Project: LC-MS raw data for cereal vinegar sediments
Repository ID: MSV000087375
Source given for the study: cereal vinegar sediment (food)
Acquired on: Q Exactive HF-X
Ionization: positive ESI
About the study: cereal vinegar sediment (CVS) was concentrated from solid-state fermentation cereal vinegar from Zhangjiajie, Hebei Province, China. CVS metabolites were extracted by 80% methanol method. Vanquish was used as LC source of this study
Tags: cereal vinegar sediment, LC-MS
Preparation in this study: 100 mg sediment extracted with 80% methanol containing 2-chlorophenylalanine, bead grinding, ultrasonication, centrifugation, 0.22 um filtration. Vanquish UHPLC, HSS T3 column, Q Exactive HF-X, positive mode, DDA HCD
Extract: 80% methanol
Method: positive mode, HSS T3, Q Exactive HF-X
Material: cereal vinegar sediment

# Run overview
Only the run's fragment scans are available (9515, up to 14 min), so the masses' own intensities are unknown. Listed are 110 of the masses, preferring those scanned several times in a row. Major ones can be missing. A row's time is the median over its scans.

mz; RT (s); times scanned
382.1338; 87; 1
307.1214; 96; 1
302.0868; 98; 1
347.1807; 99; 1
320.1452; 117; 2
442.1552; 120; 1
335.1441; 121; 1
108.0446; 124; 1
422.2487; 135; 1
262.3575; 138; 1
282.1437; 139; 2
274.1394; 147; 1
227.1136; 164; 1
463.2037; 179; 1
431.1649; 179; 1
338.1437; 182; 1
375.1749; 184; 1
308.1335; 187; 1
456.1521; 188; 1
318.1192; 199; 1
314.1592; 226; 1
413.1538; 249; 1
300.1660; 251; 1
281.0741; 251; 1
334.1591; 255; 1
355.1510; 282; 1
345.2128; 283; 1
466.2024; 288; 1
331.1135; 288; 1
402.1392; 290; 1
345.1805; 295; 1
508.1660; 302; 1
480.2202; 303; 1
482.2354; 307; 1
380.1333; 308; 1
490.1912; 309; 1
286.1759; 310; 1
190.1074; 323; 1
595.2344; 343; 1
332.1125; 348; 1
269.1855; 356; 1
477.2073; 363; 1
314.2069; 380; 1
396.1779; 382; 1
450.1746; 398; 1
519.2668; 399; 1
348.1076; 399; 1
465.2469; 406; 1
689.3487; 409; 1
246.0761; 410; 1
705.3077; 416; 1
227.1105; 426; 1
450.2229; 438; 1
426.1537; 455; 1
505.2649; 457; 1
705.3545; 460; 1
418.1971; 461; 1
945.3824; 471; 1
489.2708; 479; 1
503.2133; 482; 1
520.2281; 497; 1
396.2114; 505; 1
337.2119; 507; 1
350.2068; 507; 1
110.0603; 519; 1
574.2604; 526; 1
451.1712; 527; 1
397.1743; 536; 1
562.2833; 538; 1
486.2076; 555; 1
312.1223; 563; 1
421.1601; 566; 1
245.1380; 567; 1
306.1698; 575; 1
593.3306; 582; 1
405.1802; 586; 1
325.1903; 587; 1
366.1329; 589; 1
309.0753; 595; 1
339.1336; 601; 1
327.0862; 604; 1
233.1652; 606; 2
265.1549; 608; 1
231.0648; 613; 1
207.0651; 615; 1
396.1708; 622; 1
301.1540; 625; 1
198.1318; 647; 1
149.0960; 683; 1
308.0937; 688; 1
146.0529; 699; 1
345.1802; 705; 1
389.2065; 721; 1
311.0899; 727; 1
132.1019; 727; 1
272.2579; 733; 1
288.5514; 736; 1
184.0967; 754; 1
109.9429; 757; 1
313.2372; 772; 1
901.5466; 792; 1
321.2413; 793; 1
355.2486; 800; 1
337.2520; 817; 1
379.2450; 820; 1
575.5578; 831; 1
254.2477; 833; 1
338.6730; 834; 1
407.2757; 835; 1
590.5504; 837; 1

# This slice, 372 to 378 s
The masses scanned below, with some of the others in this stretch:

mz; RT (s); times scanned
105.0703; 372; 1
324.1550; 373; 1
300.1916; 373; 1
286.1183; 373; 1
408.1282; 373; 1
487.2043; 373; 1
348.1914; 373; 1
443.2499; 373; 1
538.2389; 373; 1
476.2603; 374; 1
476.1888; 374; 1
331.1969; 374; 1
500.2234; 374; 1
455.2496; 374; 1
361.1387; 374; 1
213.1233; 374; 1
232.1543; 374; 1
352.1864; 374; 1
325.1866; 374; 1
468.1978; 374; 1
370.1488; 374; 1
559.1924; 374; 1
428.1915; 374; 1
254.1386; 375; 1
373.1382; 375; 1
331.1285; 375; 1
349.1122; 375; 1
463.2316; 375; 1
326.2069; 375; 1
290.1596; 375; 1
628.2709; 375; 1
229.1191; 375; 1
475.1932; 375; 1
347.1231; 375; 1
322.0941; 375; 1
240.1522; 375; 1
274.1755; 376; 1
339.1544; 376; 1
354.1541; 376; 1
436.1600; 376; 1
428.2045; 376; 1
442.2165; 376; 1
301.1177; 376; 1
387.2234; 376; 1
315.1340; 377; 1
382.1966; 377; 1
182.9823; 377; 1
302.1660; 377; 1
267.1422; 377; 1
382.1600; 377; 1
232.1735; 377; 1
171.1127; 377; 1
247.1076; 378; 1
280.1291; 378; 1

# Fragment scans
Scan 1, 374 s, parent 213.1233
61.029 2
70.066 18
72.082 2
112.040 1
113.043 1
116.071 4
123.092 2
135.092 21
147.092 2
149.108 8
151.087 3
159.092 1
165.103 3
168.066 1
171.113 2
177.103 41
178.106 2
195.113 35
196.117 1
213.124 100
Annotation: The ion is C10H17N2O3+. Likely class: Diazines.
Peak formulas, by exact mass: 213.124 = C10H17N2O3+ (precursor); 195.113 = C10H15N2O2+ (loss of H2O); 177.103 = C10H13N2O+ (loss of 2 H2O); 171.113 = C8H15N2O2+ (loss of C2H2O); 165.103 = C9H13N2O+ (loss of CH4O2); 151.087 = C8H11N2O+ (loss of C2H6O2); 149.108 = C9H13N2+ (loss of CH2O2 + H2O); 147.092 = C9H11N2+; 135.092 = C8H11N2+ (loss of C2H6O3); 123.092 = C7H11N2+ (loss of C3H6O3); 116.071 = C5H10NO2+ (loss of C5H7NO); 72.082 = C4H10N+; 70.066 = C4H8N+; 61.029 = C2H5O2+

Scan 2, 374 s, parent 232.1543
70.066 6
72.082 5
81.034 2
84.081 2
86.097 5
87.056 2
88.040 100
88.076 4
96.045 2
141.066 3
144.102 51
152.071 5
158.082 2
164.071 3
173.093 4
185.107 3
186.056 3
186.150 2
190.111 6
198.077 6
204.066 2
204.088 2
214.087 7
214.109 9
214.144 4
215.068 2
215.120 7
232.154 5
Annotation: The ion is C11H22NO4+. Likely class: Carboxylic acids and derivatives.
Peak formulas, by exact mass: 232.154 = C11H22NO4+ (precursor); 214.144 = C11H20NO3+ (loss of H2O); 152.071 = C8H10NO2+; 144.102 = C7H14NO2+ (loss of C4H8O2); 88.040 = C3H6NO2+; 86.097 = C5H12N+; 72.082 = C4H10N+; 70.066 = C4H8N+

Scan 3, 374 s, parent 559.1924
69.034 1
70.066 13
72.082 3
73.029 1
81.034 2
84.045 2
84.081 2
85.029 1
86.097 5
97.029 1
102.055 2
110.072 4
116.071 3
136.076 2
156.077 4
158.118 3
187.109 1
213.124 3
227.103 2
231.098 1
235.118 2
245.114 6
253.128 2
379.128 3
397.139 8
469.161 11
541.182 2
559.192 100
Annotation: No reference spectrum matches. Formula candidates: C28H27N6O7+, score 0.10. Small ions: 158.118 C8H16NO2+, 156.077 C6H10N3O2+, 116.071 C5H10NO2+, 110.072 C5H8N3+, 102.055 C4H8NO2+, 97.029 C5H5O2+, 86.097 C5H12N+, 85.029 C4H5O2+, 84.081 C5H10N+, 84.045 C4H6NO+, 81.034 C5H5O+, 73.029 C3H5O2+, 70.066 C4H8N+, 69.034 C4H5O+. Often a marker: 110.072 (histidine immonium), 86.097 (leucine or isoleucine immonium), 70.066 (proline immonium); isomers are possible.

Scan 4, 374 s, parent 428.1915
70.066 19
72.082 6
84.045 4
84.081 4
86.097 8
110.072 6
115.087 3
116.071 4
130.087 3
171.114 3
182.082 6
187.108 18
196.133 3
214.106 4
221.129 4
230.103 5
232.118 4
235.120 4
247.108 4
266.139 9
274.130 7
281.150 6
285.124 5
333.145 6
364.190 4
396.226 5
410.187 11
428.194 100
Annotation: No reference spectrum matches. No confident formula. Mass differences fit C6H10O5 to 266.139. Small ions: 171.114 C8H15N2O2+, 130.087 C6H12NO2+, 116.071 C5H10NO2+, 115.087 C5H11N2O+, 110.072 C5H8N3+, 86.097 C5H12N+, 84.081 C5H10N+, 84.045 C4H6NO+, 72.082 C4H10N+, 70.066 C4H8N+. Often a marker: 110.072 (histidine immonium), 86.097 (leucine or isoleucine immonium), 84.081 (lysine or pipecolate immonium); isomers are possible.

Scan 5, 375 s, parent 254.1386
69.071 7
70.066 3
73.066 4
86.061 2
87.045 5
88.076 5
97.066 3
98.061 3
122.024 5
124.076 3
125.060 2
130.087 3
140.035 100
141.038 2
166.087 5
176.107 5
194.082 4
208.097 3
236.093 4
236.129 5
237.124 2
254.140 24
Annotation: Ion C13H20NO4+, likely [M+H]+ of C13H19NO4; structure open. Likely class: Pyridines and derivatives.
Peak formulas, by exact mass: 254.140 = C13H20NO4+ (precursor); 236.129 = C13H18NO3+ (loss of H2O); 194.082 = C10H12NO3+ (loss of C3H8O); 176.107 = C11H14NO+ (loss of C2H6O3); 166.087 = C9H12NO2+ (loss of C4H8O2); 140.035 = C6H6NO3+; 122.024 = C6H4NO2+; 88.076 = C4H10NO+; 87.045 = C4H7O2+; 69.071 = C5H9+

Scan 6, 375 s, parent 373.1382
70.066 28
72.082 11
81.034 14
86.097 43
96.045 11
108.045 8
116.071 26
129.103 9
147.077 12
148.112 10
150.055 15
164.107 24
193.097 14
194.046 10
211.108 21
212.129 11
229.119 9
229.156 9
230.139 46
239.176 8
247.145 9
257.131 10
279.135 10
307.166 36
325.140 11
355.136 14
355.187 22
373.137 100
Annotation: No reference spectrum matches. No confident formula. Small ions: 148.112 C10H14N+, 147.077 C5H11N2O3+, 129.103 C6H13N2O+, 116.071 C5H10NO2+, 108.045 C6H6NO+, 96.045 C5H6NO+, 86.097 C5H12N+, 81.034 C5H5O+, 72.082 C4H10N+, 70.066 C4H8N+. Often a marker: 86.097 (leucine or isoleucine immonium), 70.066 (proline immonium); isomers are possible.

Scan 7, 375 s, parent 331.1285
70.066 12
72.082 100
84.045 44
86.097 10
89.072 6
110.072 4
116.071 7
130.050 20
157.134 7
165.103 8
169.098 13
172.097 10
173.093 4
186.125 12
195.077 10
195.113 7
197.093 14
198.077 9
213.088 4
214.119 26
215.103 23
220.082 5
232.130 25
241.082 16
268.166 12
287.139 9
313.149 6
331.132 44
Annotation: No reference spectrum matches. Formula candidates: C17H19N2O5+, score 0.53. Top candidate: [M+H]+ of C17H18N2O5. Under C17H19N2O5+: fragment formulas: 287.139 C16H19N2O3+, 241.082 C10H13N2O5+, 215.103 C9H15N2O4+, 198.077 C9H12NO4+, 197.093 C9H13N2O3+, 195.113 C10H15N2O2+, 195.077 C9H11N2O3+, 172.097 C8H14NO3+, 169.098 C8H13N2O2+, 165.103 C9H13N2O+, 130.050 C5H8NO3+, 116.071 C5H10NO2+, 89.072 C3H9N2O+, 86.097 C5H12N+, 84.045 C4H6NO+, 72.082 C4H10N+, 70.066 C4H8N+.

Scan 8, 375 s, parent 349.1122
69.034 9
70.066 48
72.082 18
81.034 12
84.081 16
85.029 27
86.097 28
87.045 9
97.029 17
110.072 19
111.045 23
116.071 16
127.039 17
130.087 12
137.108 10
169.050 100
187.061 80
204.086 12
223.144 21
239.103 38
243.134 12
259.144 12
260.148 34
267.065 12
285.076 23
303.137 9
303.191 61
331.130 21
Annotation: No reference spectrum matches. No confident formula. Mass differences fit C6H10O5 to 187.061, C6H12O6 to 169.050. Small ions: 137.108 C8H13N2+, 130.087 C6H12NO2+, 127.039 C6H7O3+, 116.071 C5H10NO2+, 111.045 C6H7O2+, 110.072 C5H8N3+, 97.029 C5H5O2+, 87.045 C4H7O2+, 86.097 C5H12N+, 85.029 C4H5O2+, 84.081 C5H10N+, 81.034 C5H5O+, 72.082 C4H10N+, 70.066 C4H8N+, 69.034 C4H5O+. Often a marker: 110.072 (histidine immonium), 86.097 (leucine or isoleucine immonium), 84.081 (lysine or pipecolate immonium); isomers are possible.

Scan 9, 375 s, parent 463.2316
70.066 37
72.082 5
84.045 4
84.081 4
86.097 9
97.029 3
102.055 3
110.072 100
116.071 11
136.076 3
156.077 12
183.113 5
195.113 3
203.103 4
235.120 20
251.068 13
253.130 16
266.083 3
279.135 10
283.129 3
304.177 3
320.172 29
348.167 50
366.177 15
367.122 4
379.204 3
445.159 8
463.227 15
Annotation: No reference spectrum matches. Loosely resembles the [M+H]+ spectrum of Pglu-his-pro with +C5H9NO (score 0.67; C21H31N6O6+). No confident formula. Small ions: 156.077 C6H10N3O2+, 116.071 C5H10NO2+, 110.072 C5H8N3+, 86.097 C5H12N+, 72.082 C4H10N+, 70.066 C4H8N+. Often a marker: 110.072 (histidine immonium), 70.066 (proline immonium); isomers are possible.

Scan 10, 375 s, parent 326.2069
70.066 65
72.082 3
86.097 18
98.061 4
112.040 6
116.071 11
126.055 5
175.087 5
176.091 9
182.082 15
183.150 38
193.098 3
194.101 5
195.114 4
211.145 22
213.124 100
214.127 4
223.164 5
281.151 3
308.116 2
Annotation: [M+H]+ of C16H27N3O4; a weak lead is Ile-Pro-Pro, CCC(C)C(N)C(=O)N1CCCC1C(=O)N1CCCC1C(=O)O or something close to it. Likely class: Polypeptides.
Peak formulas, by exact mass: 213.124 = C10H17N2O3+; 211.145 = C11H19N2O2+; 183.150 = C10H19N2O+; 182.082 = C9H12NO3+; 175.087 = C10H11N2O+; 126.055 = C6H8NO2+; 116.071 = C5H10NO2+; 112.040 = C5H6NO2+; 86.097 = C5H12N+; 70.066 = C4H8N+

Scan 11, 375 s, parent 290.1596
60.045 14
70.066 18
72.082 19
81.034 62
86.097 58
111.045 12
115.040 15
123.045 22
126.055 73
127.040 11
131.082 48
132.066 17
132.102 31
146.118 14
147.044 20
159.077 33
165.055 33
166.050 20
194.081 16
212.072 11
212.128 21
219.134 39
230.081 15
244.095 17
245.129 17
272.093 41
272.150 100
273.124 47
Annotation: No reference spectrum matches. Formula candidates: C13H24NO6+, score 0.89. Top candidate: [M+H]+ of C13H23NO6. Under C13H24NO6+: fragment formulas: 272.150 C13H22NO5+, 212.128 C11H18NO3+, 194.081 C10H12NO3+, 147.044 C9H7O2+, 146.118 C7H16NO2+, 132.102 C6H14NO2+, 132.066 C5H10NO3+, 127.040 C6H7O3+, 126.055 C6H8NO2+, 123.045 C7H7O2+, 115.040 C5H7O3+, 111.045 C6H7O2+, 86.097 C5H12N+, 81.034 C5H5O+, 72.082 C4H10N+, 70.066 C4H8N+, 60.045 C2H6NO+. Mass differences fit H2O to 272.150.

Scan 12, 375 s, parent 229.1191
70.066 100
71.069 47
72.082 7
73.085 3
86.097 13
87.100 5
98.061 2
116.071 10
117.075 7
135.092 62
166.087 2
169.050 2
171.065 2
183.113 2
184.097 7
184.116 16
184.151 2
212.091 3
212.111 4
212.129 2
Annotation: Ion C10H17N2O4+, likely [M+H]+ of C10H16N2O4; structure open. Likely class: Carboxylic acids and derivatives. This scan alone may not settle the call.
Peak formulas, by exact mass: 184.097 = C9H14NO3+ (loss of CH3NO); 135.092 = C8H11N2+ (loss of C2H6O4); 116.071 = C5H10NO2+; 86.097 = C5H12N+; 72.082 = C4H10N+; 70.066 = C4H8N+
Candidates for C10H16N2O4 [M+H]+, with the chance of each: 0.20 Pyroglutamylvaline, CC(C)C(NC(=O)C1CCC(=O)N1)C(=O)O; 0.03 Hydroxyprolyl-Proline, O=C(O)C1CCCN1C(=O)C1CC(O)CN1; 0.03 CC(C)C(N)C(=O)N1C(=O)CCC1C(=O)O; 0.74 none of these

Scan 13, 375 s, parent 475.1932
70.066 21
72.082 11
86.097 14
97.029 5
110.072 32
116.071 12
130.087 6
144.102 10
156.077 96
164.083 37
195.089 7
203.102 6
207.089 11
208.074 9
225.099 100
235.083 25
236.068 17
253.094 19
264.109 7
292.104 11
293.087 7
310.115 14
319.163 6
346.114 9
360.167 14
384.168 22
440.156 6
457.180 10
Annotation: Ion C21H27N6O7+, likely [M+H]+ of C21H26N6O7; structure open. Likely class: Polypeptides.
Peak formulas, by exact mass: 384.168 = C19H22N5O4+ (loss of C2H5NO3); 360.167 = C17H22N5O4+; 310.115 = C12H16N5O5+; 292.104 = C12H14N5O4+; 253.094 = C10H13N4O4+; 236.068 = C10H10N3O4+; 235.083 = C10H11N4O3+; 225.099 = C9H13N4O3+; 207.089 = C9H11N4O2+; 195.089 = C8H11N4O2+; 164.083 = C8H10N3O+; 156.077 = C6H10N3O2+; 144.102 = C7H14NO2+; 130.087 = C6H12NO2+; 116.071 = C5H10NO2+; 110.072 = C5H8N3+; 97.029 = C5H5O2+; 86.097 = C5H12N+; 72.082 = C4H10N+; 70.066 = C4H8N+

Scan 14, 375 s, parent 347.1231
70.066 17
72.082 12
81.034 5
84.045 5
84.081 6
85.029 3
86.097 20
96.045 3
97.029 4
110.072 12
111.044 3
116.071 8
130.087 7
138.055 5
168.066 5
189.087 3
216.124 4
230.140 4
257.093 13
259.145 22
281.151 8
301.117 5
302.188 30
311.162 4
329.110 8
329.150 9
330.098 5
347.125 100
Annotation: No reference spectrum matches. No confident formula. Mass differences fit NH3 to 330.098. Small ions: 130.087 C6H12NO2+, 116.071 C5H10NO2+, 111.044 C6H7O2+, 110.072 C5H8N3+, 97.029 C5H5O2+, 96.045 C5H6NO+, 86.097 C5H12N+, 85.029 C4H5O2+, 84.081 C5H10N+, 84.045 C4H6NO+, 81.034 C5H5O+, 72.082 C4H10N+, 70.066 C4H8N+. Often a marker: 110.072 (histidine immonium), 86.097 (leucine or isoleucine immonium), 84.081 (lysine or pipecolate immonium); isomers are possible.

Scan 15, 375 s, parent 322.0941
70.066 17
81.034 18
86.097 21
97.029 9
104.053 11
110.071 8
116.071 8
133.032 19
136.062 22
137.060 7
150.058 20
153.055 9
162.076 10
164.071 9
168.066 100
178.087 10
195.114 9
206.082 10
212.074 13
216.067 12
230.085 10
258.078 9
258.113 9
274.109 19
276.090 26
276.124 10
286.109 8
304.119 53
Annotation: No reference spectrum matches. No confident formula. Mass differences fit CH2O2 to 276.090. Small ions: 168.066 C8H10NO3+, 153.055 C8H9O3+, 136.062 C5H6N5+, 116.071 C5H10NO2+, 110.071 C5H8N3+, 97.029 C5H5O2+, 86.097 C5H12N+, 81.034 C5H5O+, 70.066 C4H8N+. Often a marker: 136.062 (protonated adenine), 86.097 (leucine or isoleucine immonium), 70.066 (proline immonium); isomers are possible.

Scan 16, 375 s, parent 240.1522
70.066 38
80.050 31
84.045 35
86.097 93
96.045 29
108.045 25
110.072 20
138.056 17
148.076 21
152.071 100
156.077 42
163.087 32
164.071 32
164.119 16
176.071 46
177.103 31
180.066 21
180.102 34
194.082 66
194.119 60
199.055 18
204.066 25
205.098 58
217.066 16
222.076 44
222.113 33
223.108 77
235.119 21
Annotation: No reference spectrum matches. No confident formula. Small ions: 164.119 C9H14N3+, 110.072 C5H8N3+, 86.097 C5H12N+, 80.050 C5H6N+, 70.066 C4H8N+. Often a marker: 110.072 (histidine immonium), 86.097 (leucine or isoleucine immonium), 70.066 (proline immonium); isomers are possible.

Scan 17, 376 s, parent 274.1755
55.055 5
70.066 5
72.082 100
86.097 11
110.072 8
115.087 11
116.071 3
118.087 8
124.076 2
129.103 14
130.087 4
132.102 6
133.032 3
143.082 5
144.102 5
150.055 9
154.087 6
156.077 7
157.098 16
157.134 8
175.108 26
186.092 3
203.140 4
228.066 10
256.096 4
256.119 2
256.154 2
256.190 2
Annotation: Ion C12H24N3O4+, likely [M+H]+ of C12H23N3O4; structure open.
Peak formulas, by exact mass: 175.108 = C7H15N2O3+ (loss of C5H9NO); 157.134 = C8H17N2O+; 157.098 = C7H13N2O2+; 156.077 = C6H10N3O2+; 154.087 = C8H12NO2+; 150.055 = C8H8NO2+; 144.102 = C7H14NO2+; 143.082 = C6H11N2O2+; 132.102 = C6H14NO2+; 129.103 = C6H13N2O+; 118.087 = C5H12NO2+; 115.087 = C5H11N2O+; 110.072 = C5H8N3+; 86.097 = C5H12N+; 72.082 = C4H10N+; 70.066 = C4H8N+; 55.055 = C4H7+
Candidates for C12H23N3O4 [M+H]+, with the chance of each: 0.39 Val-Gly-Val, CC(C)C(N)C(=O)NCC(=O)NC(C(=O)O)C(C)C; 0.04 Gly-Val-Val, CC(C)C(NC(=O)C(NC(=O)CN)C(C)C)C(=O)O; 0.57 none of these

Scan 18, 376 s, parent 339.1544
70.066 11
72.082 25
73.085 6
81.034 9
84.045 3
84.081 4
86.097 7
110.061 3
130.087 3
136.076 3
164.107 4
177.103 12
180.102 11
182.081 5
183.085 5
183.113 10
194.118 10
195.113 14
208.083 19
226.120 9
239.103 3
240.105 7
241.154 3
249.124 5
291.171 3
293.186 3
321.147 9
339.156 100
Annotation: The ion is C16H23N2O6+. This scan alone may not settle the call.
Peak formulas, by exact mass: 339.156 = C16H23N2O6+ (precursor); 249.124 = C13H17N2O3+ (loss of C3H6O3); 239.103 = C11H15N2O4+; 208.083 = C7H14NO6+; 195.113 = C10H15N2O2+; 194.118 = C11H16NO2+; 183.113 = C9H15N2O2+; 182.081 = C9H12NO3+; 180.102 = C10H14NO2+; 177.103 = C10H13N2O+; 164.107 = C10H14NO+; 136.076 = C8H10NO+; 130.087 = C6H12NO2+; 110.061 = C6H8NO+; 86.097 = C5H12N+; 84.081 = C5H10N+; 84.045 = C4H6NO+; 81.034 = C5H5O+; 72.082 = C4H10N+; 70.066 = C4H8N+

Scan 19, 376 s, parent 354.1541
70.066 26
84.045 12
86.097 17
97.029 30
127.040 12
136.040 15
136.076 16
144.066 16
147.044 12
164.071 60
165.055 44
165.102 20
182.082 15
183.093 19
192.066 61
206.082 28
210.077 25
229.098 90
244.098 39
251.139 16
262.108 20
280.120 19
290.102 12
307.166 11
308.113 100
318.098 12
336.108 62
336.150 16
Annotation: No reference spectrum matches. No confident formula. Mass differences fit C2H6O to 308.113. Small ions: 144.066 C6H10NO3+, 136.076 C8H10NO+, 127.040 C6H7O3+, 97.029 C5H5O2+, 86.097 C5H12N+, 84.045 C4H6NO+, 70.066 C4H8N+. Often a marker: 136.076 (tyrosine immonium), 86.097 (leucine or isoleucine immonium), 70.066 (proline immonium); isomers are possible.

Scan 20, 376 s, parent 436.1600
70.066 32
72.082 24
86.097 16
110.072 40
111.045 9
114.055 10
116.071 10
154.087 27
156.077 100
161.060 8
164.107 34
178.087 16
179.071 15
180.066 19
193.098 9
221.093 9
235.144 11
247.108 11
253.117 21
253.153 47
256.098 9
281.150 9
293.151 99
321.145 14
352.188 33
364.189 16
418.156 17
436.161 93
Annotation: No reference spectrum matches. No confident formula. Small ions: 164.107 C10H14NO+, 156.077 C6H10N3O2+, 154.087 C8H12NO2+, 116.071 C5H10NO2+, 114.055 C5H8NO2+, 111.045 C6H7O2+, 110.072 C5H8N3+, 86.097 C5H12N+, 72.082 C4H10N+, 70.066 C4H8N+. Often a marker: 110.072 (histidine immonium), 86.097 (leucine or isoleucine immonium), 70.066 (proline immonium); isomers are possible.

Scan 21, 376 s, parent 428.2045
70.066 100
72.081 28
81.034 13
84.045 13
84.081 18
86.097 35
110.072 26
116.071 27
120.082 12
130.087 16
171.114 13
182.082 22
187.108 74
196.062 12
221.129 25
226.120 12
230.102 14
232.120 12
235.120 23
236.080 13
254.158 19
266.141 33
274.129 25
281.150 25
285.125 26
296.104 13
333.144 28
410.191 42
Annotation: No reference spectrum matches. No confident formula. Small ions: 130.087 C6H12NO2+, 120.082 C8H10N+, 116.071 C5H10NO2+, 110.072 C5H8N3+, 86.097 C5H12N+, 84.081 C5H10N+, 84.045 C4H6NO+, 81.034 C5H5O+, 72.081 C4H10N+, 70.066 C4H8N+. Often a marker: 110.072 (histidine immonium), 86.097 (leucine or isoleucine immonium), 84.081 (lysine or pipecolate immonium); isomers are possible.

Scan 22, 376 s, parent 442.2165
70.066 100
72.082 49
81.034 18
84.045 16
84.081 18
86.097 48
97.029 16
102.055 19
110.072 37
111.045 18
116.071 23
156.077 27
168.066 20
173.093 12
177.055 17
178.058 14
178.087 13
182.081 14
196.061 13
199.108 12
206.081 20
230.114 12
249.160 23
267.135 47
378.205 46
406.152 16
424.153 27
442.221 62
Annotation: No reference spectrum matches. No confident formula. Small ions: 173.093 C7H13N2O3+, 168.066 C8H10NO3+, 156.077 C6H10N3O2+, 116.071 C5H10NO2+, 111.045 C6H7O2+, 110.072 C5H8N3+, 102.055 C4H8NO2+, 97.029 C5H5O2+, 86.097 C5H12N+, 84.081 C5H10N+, 84.045 C4H6NO+, 81.034 C5H5O+, 72.082 C4H10N+, 70.066 C4H8N+. Often a marker: 110.072 (histidine immonium), 86.097 (leucine or isoleucine immonium), 84.081 (lysine or pipecolate immonium); isomers are possible.

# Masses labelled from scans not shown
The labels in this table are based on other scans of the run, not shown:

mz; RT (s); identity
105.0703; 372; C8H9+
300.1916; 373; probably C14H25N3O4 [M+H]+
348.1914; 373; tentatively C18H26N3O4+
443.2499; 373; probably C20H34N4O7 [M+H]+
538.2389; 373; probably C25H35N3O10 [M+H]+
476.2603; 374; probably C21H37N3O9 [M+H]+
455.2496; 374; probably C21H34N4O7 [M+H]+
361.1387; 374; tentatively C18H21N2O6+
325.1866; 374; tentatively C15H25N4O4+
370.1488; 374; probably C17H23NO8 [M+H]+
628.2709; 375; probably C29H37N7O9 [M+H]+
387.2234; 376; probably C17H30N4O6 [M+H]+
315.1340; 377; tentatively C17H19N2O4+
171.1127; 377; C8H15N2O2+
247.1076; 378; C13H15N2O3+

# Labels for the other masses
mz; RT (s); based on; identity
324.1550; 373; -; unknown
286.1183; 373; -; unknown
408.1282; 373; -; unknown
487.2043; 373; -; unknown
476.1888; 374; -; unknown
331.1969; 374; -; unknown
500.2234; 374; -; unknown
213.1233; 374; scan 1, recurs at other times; C10H17N2O3+ (perhaps background, or a peak's tail)
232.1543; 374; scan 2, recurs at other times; C11H22NO4+ (perhaps background, or a peak's tail)
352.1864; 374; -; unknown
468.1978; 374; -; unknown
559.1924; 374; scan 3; unknown
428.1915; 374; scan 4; unknown
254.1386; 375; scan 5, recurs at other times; probably C13H19NO4 [M+H]+ (perhaps background, or a peak's tail)
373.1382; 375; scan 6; unknown
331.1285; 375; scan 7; unknown
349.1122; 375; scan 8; unknown
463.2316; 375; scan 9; unknown
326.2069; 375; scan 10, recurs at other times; tentatively Ile-Pro-Pro or an isomer, C16H27N3O4 [M+H]+ (perhaps background, or a peak's tail)
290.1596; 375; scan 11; unknown
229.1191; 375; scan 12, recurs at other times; probably C10H16N2O4 [M+H]+ (perhaps background, or a peak's tail)
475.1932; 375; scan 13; probably C21H26N6O7 [M+H]+
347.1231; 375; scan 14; unknown
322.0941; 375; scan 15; unknown
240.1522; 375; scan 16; unknown
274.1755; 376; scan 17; probably C12H23N3O4 [M+H]+
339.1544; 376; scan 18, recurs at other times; probably C16H23N2O6+ (perhaps background, or a peak's tail)
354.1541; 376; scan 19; unknown
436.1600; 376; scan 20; unknown
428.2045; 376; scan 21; unknown
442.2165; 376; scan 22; unknown
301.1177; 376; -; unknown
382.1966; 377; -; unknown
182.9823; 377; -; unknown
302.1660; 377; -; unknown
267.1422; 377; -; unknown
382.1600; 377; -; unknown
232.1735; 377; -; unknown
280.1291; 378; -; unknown